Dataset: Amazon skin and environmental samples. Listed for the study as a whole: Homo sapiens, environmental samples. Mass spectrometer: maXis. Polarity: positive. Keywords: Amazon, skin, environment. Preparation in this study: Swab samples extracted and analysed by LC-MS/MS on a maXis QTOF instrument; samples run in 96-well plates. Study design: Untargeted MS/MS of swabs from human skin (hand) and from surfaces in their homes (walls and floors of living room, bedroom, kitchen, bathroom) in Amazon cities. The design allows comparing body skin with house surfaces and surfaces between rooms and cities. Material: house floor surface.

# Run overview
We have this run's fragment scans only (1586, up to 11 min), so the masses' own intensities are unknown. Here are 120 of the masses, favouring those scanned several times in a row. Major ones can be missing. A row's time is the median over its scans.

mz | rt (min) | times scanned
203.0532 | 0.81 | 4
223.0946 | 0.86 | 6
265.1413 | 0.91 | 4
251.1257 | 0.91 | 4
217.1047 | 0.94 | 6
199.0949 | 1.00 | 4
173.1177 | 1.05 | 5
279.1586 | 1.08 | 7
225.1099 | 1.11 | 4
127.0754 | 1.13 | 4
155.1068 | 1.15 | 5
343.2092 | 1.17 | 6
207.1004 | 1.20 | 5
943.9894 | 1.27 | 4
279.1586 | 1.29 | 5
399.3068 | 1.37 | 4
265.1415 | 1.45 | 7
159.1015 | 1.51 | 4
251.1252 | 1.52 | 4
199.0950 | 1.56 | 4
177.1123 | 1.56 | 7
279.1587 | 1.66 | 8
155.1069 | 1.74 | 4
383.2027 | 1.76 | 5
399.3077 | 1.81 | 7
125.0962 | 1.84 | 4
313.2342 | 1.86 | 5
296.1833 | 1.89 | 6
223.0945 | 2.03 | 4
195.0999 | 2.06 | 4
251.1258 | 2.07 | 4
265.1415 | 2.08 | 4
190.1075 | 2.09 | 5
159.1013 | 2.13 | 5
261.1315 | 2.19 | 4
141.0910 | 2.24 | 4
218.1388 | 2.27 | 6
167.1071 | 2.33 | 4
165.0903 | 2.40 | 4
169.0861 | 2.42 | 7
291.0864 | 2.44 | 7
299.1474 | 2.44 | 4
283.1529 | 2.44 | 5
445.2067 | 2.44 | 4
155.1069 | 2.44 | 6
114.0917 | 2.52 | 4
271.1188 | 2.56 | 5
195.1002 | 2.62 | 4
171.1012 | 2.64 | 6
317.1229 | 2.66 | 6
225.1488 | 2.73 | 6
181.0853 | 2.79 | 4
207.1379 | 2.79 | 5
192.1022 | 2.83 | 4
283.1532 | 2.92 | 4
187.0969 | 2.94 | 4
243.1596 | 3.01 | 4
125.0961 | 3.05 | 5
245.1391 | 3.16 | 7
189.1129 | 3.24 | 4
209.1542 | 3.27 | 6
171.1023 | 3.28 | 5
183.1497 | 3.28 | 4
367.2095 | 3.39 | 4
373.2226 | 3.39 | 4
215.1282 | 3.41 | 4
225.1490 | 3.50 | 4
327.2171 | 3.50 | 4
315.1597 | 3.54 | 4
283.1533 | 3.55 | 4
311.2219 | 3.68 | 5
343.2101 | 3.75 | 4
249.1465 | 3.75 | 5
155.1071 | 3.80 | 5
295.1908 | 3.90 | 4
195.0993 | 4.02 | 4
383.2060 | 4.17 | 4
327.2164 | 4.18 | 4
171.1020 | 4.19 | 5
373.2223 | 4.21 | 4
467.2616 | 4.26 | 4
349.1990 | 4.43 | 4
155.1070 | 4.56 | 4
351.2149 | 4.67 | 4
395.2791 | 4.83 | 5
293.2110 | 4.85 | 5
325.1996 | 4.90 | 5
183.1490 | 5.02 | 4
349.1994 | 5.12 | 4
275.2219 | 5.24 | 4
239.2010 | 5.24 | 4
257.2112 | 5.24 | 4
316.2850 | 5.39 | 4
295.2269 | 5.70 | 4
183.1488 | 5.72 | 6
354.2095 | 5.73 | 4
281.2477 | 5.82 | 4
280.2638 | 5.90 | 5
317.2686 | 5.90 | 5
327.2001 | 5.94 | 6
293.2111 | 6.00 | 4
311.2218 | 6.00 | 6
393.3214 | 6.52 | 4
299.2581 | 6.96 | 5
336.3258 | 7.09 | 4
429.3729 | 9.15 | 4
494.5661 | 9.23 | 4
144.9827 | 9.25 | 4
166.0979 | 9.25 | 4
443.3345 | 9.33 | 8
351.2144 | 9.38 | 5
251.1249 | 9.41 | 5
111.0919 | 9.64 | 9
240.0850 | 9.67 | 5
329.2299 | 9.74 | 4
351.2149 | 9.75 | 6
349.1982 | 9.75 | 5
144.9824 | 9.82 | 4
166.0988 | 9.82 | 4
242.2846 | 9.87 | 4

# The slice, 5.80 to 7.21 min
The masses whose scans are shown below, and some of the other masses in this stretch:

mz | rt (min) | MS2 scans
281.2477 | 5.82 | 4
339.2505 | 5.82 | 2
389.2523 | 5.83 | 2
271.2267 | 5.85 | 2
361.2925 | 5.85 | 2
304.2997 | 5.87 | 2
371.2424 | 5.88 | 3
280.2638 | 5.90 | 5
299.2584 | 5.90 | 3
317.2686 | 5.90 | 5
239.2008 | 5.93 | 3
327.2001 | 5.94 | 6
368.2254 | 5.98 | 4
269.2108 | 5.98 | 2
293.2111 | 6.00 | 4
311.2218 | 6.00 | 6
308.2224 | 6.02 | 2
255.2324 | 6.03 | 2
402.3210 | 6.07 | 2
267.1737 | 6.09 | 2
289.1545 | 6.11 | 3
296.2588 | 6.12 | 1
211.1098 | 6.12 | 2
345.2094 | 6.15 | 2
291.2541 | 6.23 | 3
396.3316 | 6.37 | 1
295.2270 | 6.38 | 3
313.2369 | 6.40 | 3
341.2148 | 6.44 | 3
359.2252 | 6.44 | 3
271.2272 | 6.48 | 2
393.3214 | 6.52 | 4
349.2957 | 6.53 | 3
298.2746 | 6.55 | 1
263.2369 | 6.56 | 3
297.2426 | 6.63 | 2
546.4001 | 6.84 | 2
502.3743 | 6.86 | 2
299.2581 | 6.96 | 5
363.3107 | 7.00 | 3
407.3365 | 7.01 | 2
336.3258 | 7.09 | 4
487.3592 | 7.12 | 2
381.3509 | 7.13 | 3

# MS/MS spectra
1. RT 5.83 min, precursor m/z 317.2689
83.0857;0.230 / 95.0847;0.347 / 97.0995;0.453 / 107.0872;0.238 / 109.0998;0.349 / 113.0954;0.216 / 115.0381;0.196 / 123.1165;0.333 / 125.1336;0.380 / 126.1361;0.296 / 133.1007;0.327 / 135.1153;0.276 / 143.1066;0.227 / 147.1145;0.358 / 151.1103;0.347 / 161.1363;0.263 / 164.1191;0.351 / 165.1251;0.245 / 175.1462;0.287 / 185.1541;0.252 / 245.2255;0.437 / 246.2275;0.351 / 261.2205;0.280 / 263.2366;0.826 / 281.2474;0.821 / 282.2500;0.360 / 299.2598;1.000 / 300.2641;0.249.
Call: C18H37O4+; most likely C18H36O4 as [M+H]+. No structure assigned. Likely class: Fatty Acyls.
Ranked candidates for C18H36O4 [M+H]+:
- 9,10-Dihydroxystearic acid, CCCCCCCCC(O)C(O)CCCCCCCC(=O)O: 0.16
- 8,10-dihydroxyoctadecanoic acid, CCCCCCCCC(O)CC(O)CCCCCCC(=O)O: 0.03
- 8,9-dihydroxyoctadecanoic acid, CCCCCCCCCC(O)C(O)CCCCCCC(=O)O: 0.03
- 9,12-dihydroxy stearic acid, CCCCCCC(O)CCC(O)CCCCCCCC(=O)O: 0.03
- other: 0.75
Peak formulas, by exact mass:
- 83.0857 = C6H11+
- 95.0847 = C7H11+
- 113.0954 = C7H13O+
- 115.0381 = C5H7O3+
- 123.1165 = C9H15+
- 133.1007 = C10H13+
- 143.1066 = C8H15O2+
- 164.1191 = C11H16O+•
- 185.1541 = C11H21O2+
- 245.2255 = C18H29+
- 263.2366 = C18H31O+ (3 H2O lost)
- 281.2474 = C18H33O2+ (2 H2O lost)
- 299.2598 = C18H35O3+ (H2O lost)

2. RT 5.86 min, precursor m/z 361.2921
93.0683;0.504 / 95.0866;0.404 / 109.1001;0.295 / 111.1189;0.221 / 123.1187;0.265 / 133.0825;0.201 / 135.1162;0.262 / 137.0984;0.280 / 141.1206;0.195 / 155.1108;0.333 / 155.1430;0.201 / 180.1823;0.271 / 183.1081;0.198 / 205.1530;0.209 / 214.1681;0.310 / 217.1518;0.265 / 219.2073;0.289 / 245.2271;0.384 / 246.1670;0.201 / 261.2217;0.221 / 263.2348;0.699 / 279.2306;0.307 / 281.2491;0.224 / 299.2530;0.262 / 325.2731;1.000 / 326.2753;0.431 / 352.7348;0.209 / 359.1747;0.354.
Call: By mass alone: 135.1162 C10H15+. No confident formula. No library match.

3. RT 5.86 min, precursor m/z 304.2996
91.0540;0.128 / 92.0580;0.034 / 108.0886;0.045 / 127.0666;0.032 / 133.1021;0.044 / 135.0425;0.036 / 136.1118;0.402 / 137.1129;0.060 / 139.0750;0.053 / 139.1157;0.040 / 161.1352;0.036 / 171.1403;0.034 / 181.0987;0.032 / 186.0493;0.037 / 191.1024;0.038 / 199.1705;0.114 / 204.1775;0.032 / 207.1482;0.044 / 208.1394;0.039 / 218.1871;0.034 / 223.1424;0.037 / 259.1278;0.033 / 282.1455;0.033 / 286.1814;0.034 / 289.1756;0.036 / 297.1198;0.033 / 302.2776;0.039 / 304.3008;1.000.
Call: Ion formula C21H38N+; adduct and structure open.
Peak formulas, by exact mass:
- 91.0540 = C7H7+
- 133.1021 = C10H13+
- 136.1118 = C9H14N+
- 304.3008 = C21H38N+ (precursor)

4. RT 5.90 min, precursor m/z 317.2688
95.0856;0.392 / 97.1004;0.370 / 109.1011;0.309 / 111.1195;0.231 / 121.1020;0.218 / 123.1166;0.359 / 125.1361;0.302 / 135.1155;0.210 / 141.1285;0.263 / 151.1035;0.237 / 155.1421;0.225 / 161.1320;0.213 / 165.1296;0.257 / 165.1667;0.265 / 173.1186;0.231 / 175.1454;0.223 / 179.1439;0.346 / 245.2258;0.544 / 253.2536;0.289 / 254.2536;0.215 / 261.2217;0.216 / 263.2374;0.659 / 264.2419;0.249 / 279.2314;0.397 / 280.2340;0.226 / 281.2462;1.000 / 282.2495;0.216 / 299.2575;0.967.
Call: Ion formula C18H37O4+; adduct and structure open. Likely class: Fatty Acyls.
Ranked candidates for C18H36O4 [M+H]+:
- 9,10-Dihydroxystearic acid, CCCCCCCCC(O)C(O)CCCCCCCC(=O)O: 0.17
- 9,12-dihydroxy stearic acid, CCCCCCC(O)CCC(O)CCCCCCCC(=O)O: 0.03
- 10,11-dihydroxy stearic acid, CCCCCCCC(O)C(O)CCCCCCCCC(=O)O: 0.03
- other: 0.77
Peak formulas, by exact mass:
- 95.0856 = C7H11+
- 97.1004 = C7H13+
- 109.1011 = C8H13+
- 121.1020 = C9H13+
- 123.1166 = C9H15+
- 155.1421 = C10H19O+
- 161.1320 = C12H17+
- 245.2258 = C18H29+
- 253.2536 = C17H33O+ (CH2O2 + H2O lost)
- 263.2374 = C18H31O+ (3 H2O lost)
- 281.2462 = C18H33O2+ (2 H2O lost)
- 299.2575 = C18H35O3+ (H2O lost)

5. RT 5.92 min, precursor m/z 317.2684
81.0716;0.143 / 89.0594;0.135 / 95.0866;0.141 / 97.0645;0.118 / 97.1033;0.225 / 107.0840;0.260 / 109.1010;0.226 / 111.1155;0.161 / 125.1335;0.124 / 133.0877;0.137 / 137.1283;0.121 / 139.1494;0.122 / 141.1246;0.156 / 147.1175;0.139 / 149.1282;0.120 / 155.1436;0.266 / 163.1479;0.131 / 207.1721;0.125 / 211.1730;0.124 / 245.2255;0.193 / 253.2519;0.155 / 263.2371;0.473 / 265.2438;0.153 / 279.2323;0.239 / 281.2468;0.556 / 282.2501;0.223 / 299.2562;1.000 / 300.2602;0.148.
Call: C18H37O4+; most likely C18H36O4 as [M+H]+. No structure assigned.
Ranked candidates for C18H36O4 [M+H]+:
- 9,10-Dihydroxystearic acid, CCCCCCCCC(O)C(O)CCCCCCCC(=O)O: 0.29
- 10,11-dihydroxy stearic acid, CCCCCCCC(O)C(O)CCCCCCCCC(=O)O: 0.04
- other: 0.67
Peak formulas, by exact mass:
- 97.0645 = C6H9O+
- 109.1010 = C8H13+
- 125.1335 = C9H17+
- 147.1175 = C11H15+
- 155.1436 = C10H19O+
- 163.1479 = C12H19+
- 245.2255 = C18H29+
- 253.2519 = C17H33O+ (CH2O2 + H2O lost)
- 263.2371 = C18H31O+ (3 H2O lost)
- 281.2468 = C18H33O2+ (2 H2O lost)
- 299.2562 = C18H35O3+ (H2O lost)

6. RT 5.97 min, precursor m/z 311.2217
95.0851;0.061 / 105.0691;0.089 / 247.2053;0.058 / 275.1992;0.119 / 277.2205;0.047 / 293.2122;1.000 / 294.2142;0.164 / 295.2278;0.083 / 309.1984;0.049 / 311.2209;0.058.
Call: Ion formula C18H31O4+; adduct and structure open.
Peak formulas, by exact mass:
- 95.0851 = C7H11+
- 105.0691 = C8H9+
- 247.2053 = C17H27O+ (CH2O2 + H2O lost)
- 275.1992 = C18H27O2+ (2 H2O lost)
- 293.2122 = C18H29O3+ (H2O lost)
- 311.2209 = C18H31O4+ (precursor)

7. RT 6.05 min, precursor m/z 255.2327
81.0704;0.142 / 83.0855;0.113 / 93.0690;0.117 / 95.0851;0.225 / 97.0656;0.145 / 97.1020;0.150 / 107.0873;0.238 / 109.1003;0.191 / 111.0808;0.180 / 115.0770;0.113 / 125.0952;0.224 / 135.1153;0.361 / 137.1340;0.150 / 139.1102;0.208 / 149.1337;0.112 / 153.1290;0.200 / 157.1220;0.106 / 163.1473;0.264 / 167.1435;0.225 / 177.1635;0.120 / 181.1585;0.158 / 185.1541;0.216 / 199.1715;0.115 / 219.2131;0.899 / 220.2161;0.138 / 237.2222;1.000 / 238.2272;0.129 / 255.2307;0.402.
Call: Ion formula C16H31O2+; adduct and structure open.
Peak formulas, by exact mass:
- 81.0704 = C6H9+
- 83.0855 = C6H11+
- 93.0690 = C7H9+
- 95.0851 = C7H11+
- 97.0656 = C6H9O+
- 97.1020 = C7H13+
- 109.1003 = C8H13+
- 111.0808 = C7H11O+
- 125.0952 = C8H13O+
- 157.1220 = C9H17O2+ (C7H14 lost)
- 167.1435 = C11H19O+ (C5H12O lost)
- 177.1635 = C13H21+
- 181.1585 = C12H21O+ (C4H10O lost)
- 185.1541 = C11H21O2+ (C5H10 lost)
- 237.2222 = C16H29O+ (H2O lost)
- 255.2307 = C16H31O2+ (precursor)

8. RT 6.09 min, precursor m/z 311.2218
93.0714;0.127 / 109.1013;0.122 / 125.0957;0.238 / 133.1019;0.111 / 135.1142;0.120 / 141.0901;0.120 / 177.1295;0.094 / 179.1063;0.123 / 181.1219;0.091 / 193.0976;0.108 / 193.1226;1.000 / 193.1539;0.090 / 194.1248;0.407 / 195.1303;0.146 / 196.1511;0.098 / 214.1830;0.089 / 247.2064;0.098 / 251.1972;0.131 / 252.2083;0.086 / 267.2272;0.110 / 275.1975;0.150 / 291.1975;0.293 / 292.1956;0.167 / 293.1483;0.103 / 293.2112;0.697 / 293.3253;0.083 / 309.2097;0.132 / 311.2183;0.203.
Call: Ion formula C18H31O4+; adduct and structure open.
Peak formulas, by exact mass:
- 109.1013 = C8H13+
- 125.0957 = C8H13O+
- 133.1019 = C10H13+
- 141.0901 = C8H13O2+
- 179.1063 = C11H15O2+
- 181.1219 = C11H17O2+
- 193.1226 = C12H17O2+
- 247.2064 = C17H27O+ (CH2O2 + H2O lost)
- 293.2112 = C18H29O3+ (H2O lost)
- 311.2183 = C18H31O4+ (precursor)

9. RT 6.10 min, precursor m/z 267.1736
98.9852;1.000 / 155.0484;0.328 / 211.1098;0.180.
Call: C12H27O4P, seen as [M+H]+; assigned to Tributyl phosphate, CCCCOP(=O)(OCCCC)OCCCC. Likely class: Organic phosphoric acids and derivatives.
Ranked candidates for C12H27O4P [M+H]+:
- Tributyl phosphate, CCCCOP(=O)(OCCCC)OCCCC: 0.92
- other: 0.08
Peak formulas, by exact mass:
- 98.9852 = H4O4P+
- 211.1098 = C8H20O4P+ (piece *OP(=O)(OCCCC)OCCCC)

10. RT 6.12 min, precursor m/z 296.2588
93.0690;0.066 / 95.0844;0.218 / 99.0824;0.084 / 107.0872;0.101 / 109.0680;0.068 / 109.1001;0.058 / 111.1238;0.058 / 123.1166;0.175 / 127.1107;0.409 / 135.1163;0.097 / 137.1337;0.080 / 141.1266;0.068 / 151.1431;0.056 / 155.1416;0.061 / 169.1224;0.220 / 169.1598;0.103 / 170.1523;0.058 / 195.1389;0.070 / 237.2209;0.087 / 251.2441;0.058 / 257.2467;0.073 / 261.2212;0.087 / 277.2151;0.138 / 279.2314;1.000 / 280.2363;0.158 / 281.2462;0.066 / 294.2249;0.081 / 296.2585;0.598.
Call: Ion formula C18H34NO2+; adduct and structure open.
Peak formulas, by exact mass:
- 93.0690 = C7H9+
- 109.1001 = C8H13+
- 123.1166 = C9H15+
- 127.1107 = C8H15O+
- 135.1163 = C10H15+
- 141.1266 = C9H17O+
- 169.1224 = C10H17O2+
- 169.1598 = C11H21O+
- 195.1389 = C12H19O2+
- 237.2209 = C16H29O+ (C2H5NO lost)
- 257.2467 = C16H33O2+ (C2HN lost)
- 261.2212 = C18H29O+ (H2O + NH3 lost)
- 279.2314 = C18H31O2+ (NH3 lost)
- 296.2585 = C18H34NO2+ (precursor)

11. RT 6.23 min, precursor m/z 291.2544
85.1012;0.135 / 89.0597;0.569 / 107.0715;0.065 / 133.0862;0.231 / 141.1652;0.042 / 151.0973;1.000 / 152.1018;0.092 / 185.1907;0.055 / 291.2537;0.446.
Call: C16H35O4+; most likely C16H34O4 as [M+H]+. No structure assigned. Likely class: Organooxygen compounds.
Peak formulas, by exact mass:
- 85.1012 = C6H13+
- 151.0973 = C6H15O4+
- 185.1907 = C12H25O+
- 291.2537 = C16H35O4+ (precursor)

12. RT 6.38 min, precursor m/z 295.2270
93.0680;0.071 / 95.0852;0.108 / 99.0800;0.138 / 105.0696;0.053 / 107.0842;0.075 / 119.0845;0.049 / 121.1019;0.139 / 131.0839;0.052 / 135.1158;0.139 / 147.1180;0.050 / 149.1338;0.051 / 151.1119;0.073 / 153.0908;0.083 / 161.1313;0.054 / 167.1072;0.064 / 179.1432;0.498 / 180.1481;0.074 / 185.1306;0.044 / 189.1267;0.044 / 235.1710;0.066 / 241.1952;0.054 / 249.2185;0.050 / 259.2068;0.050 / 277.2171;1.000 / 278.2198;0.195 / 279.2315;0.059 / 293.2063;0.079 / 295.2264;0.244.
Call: Tentative: FA 18:3;O (C18H30O3, [M+H]+).
Peak formulas, by exact mass:
- 95.0852 = C7H11+
- 99.0800 = C6H11O+
- 105.0696 = C8H9+
- 119.0845 = C9H11+
- 121.1019 = C9H13+
- 135.1158 = C10H15+
- 151.1119 = C10H15O+
- 167.1072 = C10H15O2+
- 179.1432 = C12H19O+
- 241.1952 = C18H25+ (3 H2O lost)
- 259.2068 = C18H27O+ (2 H2O lost)
- 277.2171 = C18H29O2+ (H2O lost)
- 295.2264 = C18H31O3+ (precursor)

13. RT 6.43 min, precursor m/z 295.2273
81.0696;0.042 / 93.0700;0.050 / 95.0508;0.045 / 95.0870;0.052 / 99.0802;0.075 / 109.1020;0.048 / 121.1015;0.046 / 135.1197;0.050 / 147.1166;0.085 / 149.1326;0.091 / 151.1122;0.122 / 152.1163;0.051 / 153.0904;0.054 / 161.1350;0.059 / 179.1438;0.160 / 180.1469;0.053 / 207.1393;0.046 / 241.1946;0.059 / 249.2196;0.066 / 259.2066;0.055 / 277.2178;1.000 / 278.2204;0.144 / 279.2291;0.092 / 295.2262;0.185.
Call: Ion formula C18H31O3+; adduct and structure open.
Peak formulas, by exact mass:
- 81.0696 = C6H9+
- 93.0700 = C7H9+
- 99.0802 = C6H11O+
- 109.1020 = C8H13+
- 121.1015 = C9H13+
- 147.1166 = C11H15+
- 149.1326 = C11H17+
- 151.1122 = C10H15O+
- 153.0904 = C9H13O2+
- 179.1438 = C12H19O+
- 207.1393 = C13H19O2+ (C5H12O lost)
- 241.1946 = C18H25+ (3 H2O lost)
- 259.2066 = C18H27O+ (2 H2O lost)
- 277.2178 = C18H29O2+ (H2O lost)
- 295.2262 = C18H31O3+ (precursor)

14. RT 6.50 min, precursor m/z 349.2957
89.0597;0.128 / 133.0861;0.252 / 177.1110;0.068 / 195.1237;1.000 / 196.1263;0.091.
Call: C19H41O5+; most likely C19H40O5 as [M+H]+. No structure assigned. Likely class: Organooxygen compounds.
Ranked candidates for C19H40O5 [M+H]+:
- 2-[2-[2-(2-undecoxyethoxy)ethoxy]ethoxy]ethanol, CCCCCCCCCCCOCCOCCOCCOCCO: 0.07
- 2-[2-[2-(2-undecan-2-yloxyethoxy)ethoxy]ethoxy]ethanol, CCCCCCCCCC(C)OCCOCCOCCOCCO: 0.06
- other: 0.87
Peak formulas, by exact mass:
- 195.1237 = C8H19O5+

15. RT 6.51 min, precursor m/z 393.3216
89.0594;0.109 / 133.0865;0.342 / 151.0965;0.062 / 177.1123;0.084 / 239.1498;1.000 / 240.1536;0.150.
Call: C21H45O6+; most likely C21H44O6 as [M+H]+. No structure assigned. Likely class: Organooxygen compounds.
Ranked candidates for C21H44O6 [M+H]+:
- 2-[2-[2-[2-(2-undecoxyethoxy)ethoxy]ethoxy]ethoxy]ethanol, CCCCCCCCCCCOCCOCCOCCOCCOCCO: 0.18
- CCCCCCCCCC(C)OCCOCCOCCOCCOCCO: 0.12
- other: 0.70
Peak formulas, by exact mass:
- 151.0965 = C6H15O4+
- 239.1498 = C10H23O6+

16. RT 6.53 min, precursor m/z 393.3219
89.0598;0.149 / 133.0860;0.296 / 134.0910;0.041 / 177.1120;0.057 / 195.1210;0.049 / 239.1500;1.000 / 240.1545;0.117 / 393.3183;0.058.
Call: C21H45O6+; most likely C21H44O6 as [M+H]+. No structure assigned.
Ranked candidates for C21H44O6 [M+H]+:
- 2-[2-[2-[2-(2-undecoxyethoxy)ethoxy]ethoxy]ethoxy]ethanol, CCCCCCCCCCCOCCOCCOCCOCCOCCO: 0.18
- CCCCCCCCCC(C)OCCOCCOCCOCCOCCO: 0.12
- other: 0.70
Peak formulas, by exact mass:
- 239.1500 = C10H23O6+
- 393.3183 = C21H45O6+ (precursor)

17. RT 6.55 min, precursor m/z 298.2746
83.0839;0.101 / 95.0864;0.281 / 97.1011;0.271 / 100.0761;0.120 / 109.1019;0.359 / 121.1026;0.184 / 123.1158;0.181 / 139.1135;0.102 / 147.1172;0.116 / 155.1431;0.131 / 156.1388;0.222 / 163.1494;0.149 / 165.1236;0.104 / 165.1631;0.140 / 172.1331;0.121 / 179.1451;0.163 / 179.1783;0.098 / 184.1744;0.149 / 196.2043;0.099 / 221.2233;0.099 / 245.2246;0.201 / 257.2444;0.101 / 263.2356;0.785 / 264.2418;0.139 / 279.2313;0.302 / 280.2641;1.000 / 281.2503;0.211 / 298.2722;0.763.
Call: Ion formula C18H36NO2+; adduct and structure open.
Peak formulas, by exact mass:
- 95.0864 = C7H11+
- 97.1011 = C7H13+
- 100.0761 = C5H10NO+
- 109.1019 = C8H13+
- 123.1158 = C9H15+
- 147.1172 = C11H15+
- 155.1431 = C10H19O+
- 156.1388 = C9H18NO+
- 165.1631 = C12H21+
- 172.1331 = C9H18NO2+
- 179.1783 = C13H23+
- 263.2356 = C18H31O+ (H2O + NH3 lost)
- 280.2641 = C18H34NO+ (H2O lost)
- 298.2722 = C18H36NO2+ (precursor)

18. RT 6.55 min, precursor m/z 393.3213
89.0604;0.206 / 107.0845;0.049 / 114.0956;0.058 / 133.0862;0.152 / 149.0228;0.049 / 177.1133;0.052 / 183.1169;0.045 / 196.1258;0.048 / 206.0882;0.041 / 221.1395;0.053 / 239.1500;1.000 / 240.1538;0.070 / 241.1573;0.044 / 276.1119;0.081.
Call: C21H45O6+; most likely C21H44O6 as [M+H]+. No structure assigned. Likely class: Organooxygen compounds.
Ranked candidates for C21H44O6 [M+H]+:
- 2-[2-[2-[2-(2-undecoxyethoxy)ethoxy]ethoxy]ethoxy]ethanol, CCCCCCCCCCCOCCOCCOCCOCCOCCO: 0.18
- CCCCCCCCCC(C)OCCOCCOCCOCCOCCO: 0.12
- other: 0.70
Peak formulas, by exact mass:
- 107.0845 = C8H11+
- 239.1500 = C10H23O6+

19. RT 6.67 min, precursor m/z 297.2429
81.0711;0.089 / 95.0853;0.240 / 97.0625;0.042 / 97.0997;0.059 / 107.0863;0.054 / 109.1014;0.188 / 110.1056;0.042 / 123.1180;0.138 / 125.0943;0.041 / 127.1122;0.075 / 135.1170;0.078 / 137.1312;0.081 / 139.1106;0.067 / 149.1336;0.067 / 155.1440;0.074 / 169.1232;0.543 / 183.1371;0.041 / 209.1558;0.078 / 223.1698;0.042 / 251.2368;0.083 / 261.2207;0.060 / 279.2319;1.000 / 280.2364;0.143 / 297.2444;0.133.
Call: Ion formula C18H33O3+; adduct and structure open.
Peak formulas, by exact mass:
- 95.0853 = C7H11+
- 107.0863 = C8H11+
- 109.1014 = C8H13+
- 127.1122 = C8H15O+
- 135.1170 = C10H15+
- 155.1440 = C10H19O+
- 169.1232 = C10H17O2+
- 183.1371 = C11H19O2+
- 223.1698 = C14H23O2+ (C4H10O lost)
- 251.2368 = C17H31O+ (CH2O2 lost)
- 261.2207 = C18H29O+ (2 H2O lost)
- 279.2319 = C18H31O2+ (H2O lost)
- 297.2444 = C18H33O3+ (precursor)

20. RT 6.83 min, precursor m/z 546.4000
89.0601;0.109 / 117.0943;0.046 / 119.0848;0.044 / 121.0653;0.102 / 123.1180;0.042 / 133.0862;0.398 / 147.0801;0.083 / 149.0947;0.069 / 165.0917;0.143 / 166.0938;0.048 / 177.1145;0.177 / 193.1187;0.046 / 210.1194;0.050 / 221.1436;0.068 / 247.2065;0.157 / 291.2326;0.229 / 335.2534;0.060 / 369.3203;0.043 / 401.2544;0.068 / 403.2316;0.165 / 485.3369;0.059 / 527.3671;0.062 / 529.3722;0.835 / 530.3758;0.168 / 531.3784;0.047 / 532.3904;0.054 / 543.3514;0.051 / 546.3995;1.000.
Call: Ion formula C29H56NO8+; adduct and structure open. Likely class: Benzene and substituted derivatives.
Peak formulas, by exact mass:
- 119.0848 = C9H11+
- 121.0653 = C8H9O+
- 147.0801 = C10H11O+
- 165.0917 = C10H13O2+
- 247.2065 = C17H27O+
- 291.2326 = C19H31O2+
- 401.2544 = C21H37O7+
- 403.2316 = C20H35O8+
- 529.3722 = C29H53O8+ (NH3 lost)
- 546.3995 = C29H56NO8+ (precursor)

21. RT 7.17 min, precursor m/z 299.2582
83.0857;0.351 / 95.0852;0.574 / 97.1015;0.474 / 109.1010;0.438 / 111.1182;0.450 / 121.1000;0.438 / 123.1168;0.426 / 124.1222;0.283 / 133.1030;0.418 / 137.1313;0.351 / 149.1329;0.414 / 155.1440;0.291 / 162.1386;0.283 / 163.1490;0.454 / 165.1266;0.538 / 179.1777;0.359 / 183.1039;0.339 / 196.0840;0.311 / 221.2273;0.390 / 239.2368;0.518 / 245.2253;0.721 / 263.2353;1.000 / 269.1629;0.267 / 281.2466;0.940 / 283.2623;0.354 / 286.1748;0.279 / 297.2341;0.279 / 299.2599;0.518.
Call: Ion formula C18H35O3+; adduct and structure open.
Peak formulas, by exact mass:
- 83.0857 = C6H11+
- 95.0852 = C7H11+
- 97.1015 = C7H13+
- 109.1010 = C8H13+
- 123.1168 = C9H15+
- 149.1329 = C11H17+
- 155.1440 = C10H19O+
- 163.1490 = C12H19+
- 221.2273 = C16H29+ (C2H6O3 lost)
- 239.2368 = C16H31O+ (C2H4O2 lost)
- 245.2253 = C18H29+ (3 H2O lost)
- 263.2353 = C18H31O+ (2 H2O lost)
- 281.2466 = C18H33O2+ (H2O lost)
- 299.2599 = C18H35O3+ (precursor)

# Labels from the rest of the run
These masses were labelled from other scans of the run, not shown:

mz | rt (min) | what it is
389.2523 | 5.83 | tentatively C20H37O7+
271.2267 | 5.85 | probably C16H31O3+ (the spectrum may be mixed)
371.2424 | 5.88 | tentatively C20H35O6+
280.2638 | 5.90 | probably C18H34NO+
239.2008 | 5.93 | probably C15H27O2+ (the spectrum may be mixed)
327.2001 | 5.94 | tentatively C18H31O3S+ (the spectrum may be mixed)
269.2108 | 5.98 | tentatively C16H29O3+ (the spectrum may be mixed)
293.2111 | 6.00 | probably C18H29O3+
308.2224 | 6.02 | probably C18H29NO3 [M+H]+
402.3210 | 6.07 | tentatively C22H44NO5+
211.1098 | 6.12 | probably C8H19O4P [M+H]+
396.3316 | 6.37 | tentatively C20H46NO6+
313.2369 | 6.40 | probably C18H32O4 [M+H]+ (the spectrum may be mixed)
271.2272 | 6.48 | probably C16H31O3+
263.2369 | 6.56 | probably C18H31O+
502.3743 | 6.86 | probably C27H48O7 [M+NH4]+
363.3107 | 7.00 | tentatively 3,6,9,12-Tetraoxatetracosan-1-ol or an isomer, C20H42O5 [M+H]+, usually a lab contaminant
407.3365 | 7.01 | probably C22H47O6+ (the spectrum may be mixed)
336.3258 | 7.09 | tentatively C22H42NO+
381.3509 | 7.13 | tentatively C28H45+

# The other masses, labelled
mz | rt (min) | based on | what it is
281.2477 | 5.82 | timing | probably [M+H-2H2O]+ of the molecule that gives 317.2686 (C18H36O4)
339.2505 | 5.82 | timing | probably [M+Na]+ of the molecule that gives 317.2686 (C18H36O4)
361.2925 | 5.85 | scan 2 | unlabelled
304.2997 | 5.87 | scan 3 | C21H38N+
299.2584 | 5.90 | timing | probably [M+H-H2O]+ of the molecule that gives 317.2686 (C18H36O4)
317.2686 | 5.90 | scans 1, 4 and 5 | probably C18H36O4 [M+H]+
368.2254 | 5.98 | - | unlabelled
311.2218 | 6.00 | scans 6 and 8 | C18H31O4+
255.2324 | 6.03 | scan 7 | C16H31O2+
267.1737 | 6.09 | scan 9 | Tributyl phosphate, C12H27O4P [M+H]+, usually a lab contaminant
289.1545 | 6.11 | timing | probably [M+Na]+ of the molecule that gives 267.1737 (Tributyl phosphate), usually a lab contaminant
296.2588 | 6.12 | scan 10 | C18H34NO2+
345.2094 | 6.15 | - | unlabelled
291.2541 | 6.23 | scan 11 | probably C16H34O4 [M+H]+
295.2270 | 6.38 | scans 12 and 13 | tentatively FA 18:3;O or an isomer, C18H30O3 [M+H]+
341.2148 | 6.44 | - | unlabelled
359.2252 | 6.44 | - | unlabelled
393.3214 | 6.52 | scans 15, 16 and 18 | probably C21H44O6 [M+H]+
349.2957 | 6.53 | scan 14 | probably C19H40O5 [M+H]+
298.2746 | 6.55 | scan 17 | C18H36NO2+
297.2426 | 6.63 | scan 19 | C18H33O3+
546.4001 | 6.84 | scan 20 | C29H56NO8+
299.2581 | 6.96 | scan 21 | C18H35O3+
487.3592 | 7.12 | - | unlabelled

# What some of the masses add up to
- At 5.90 min, 4 masses probably come from one molecule, C18H36O4: 317.2686 [M+H]+, 339.2505 [M+Na]+, 299.2584 [M+H-H2O]+ and 281.2477 [M+H-2H2O]+.
- At 6.09 min, 2 masses probably come from one molecule, Tributyl phosphate (C12H27O4P), usually a lab contaminant: 267.1737 [M+H]+ and 289.1545 [M+Na]+.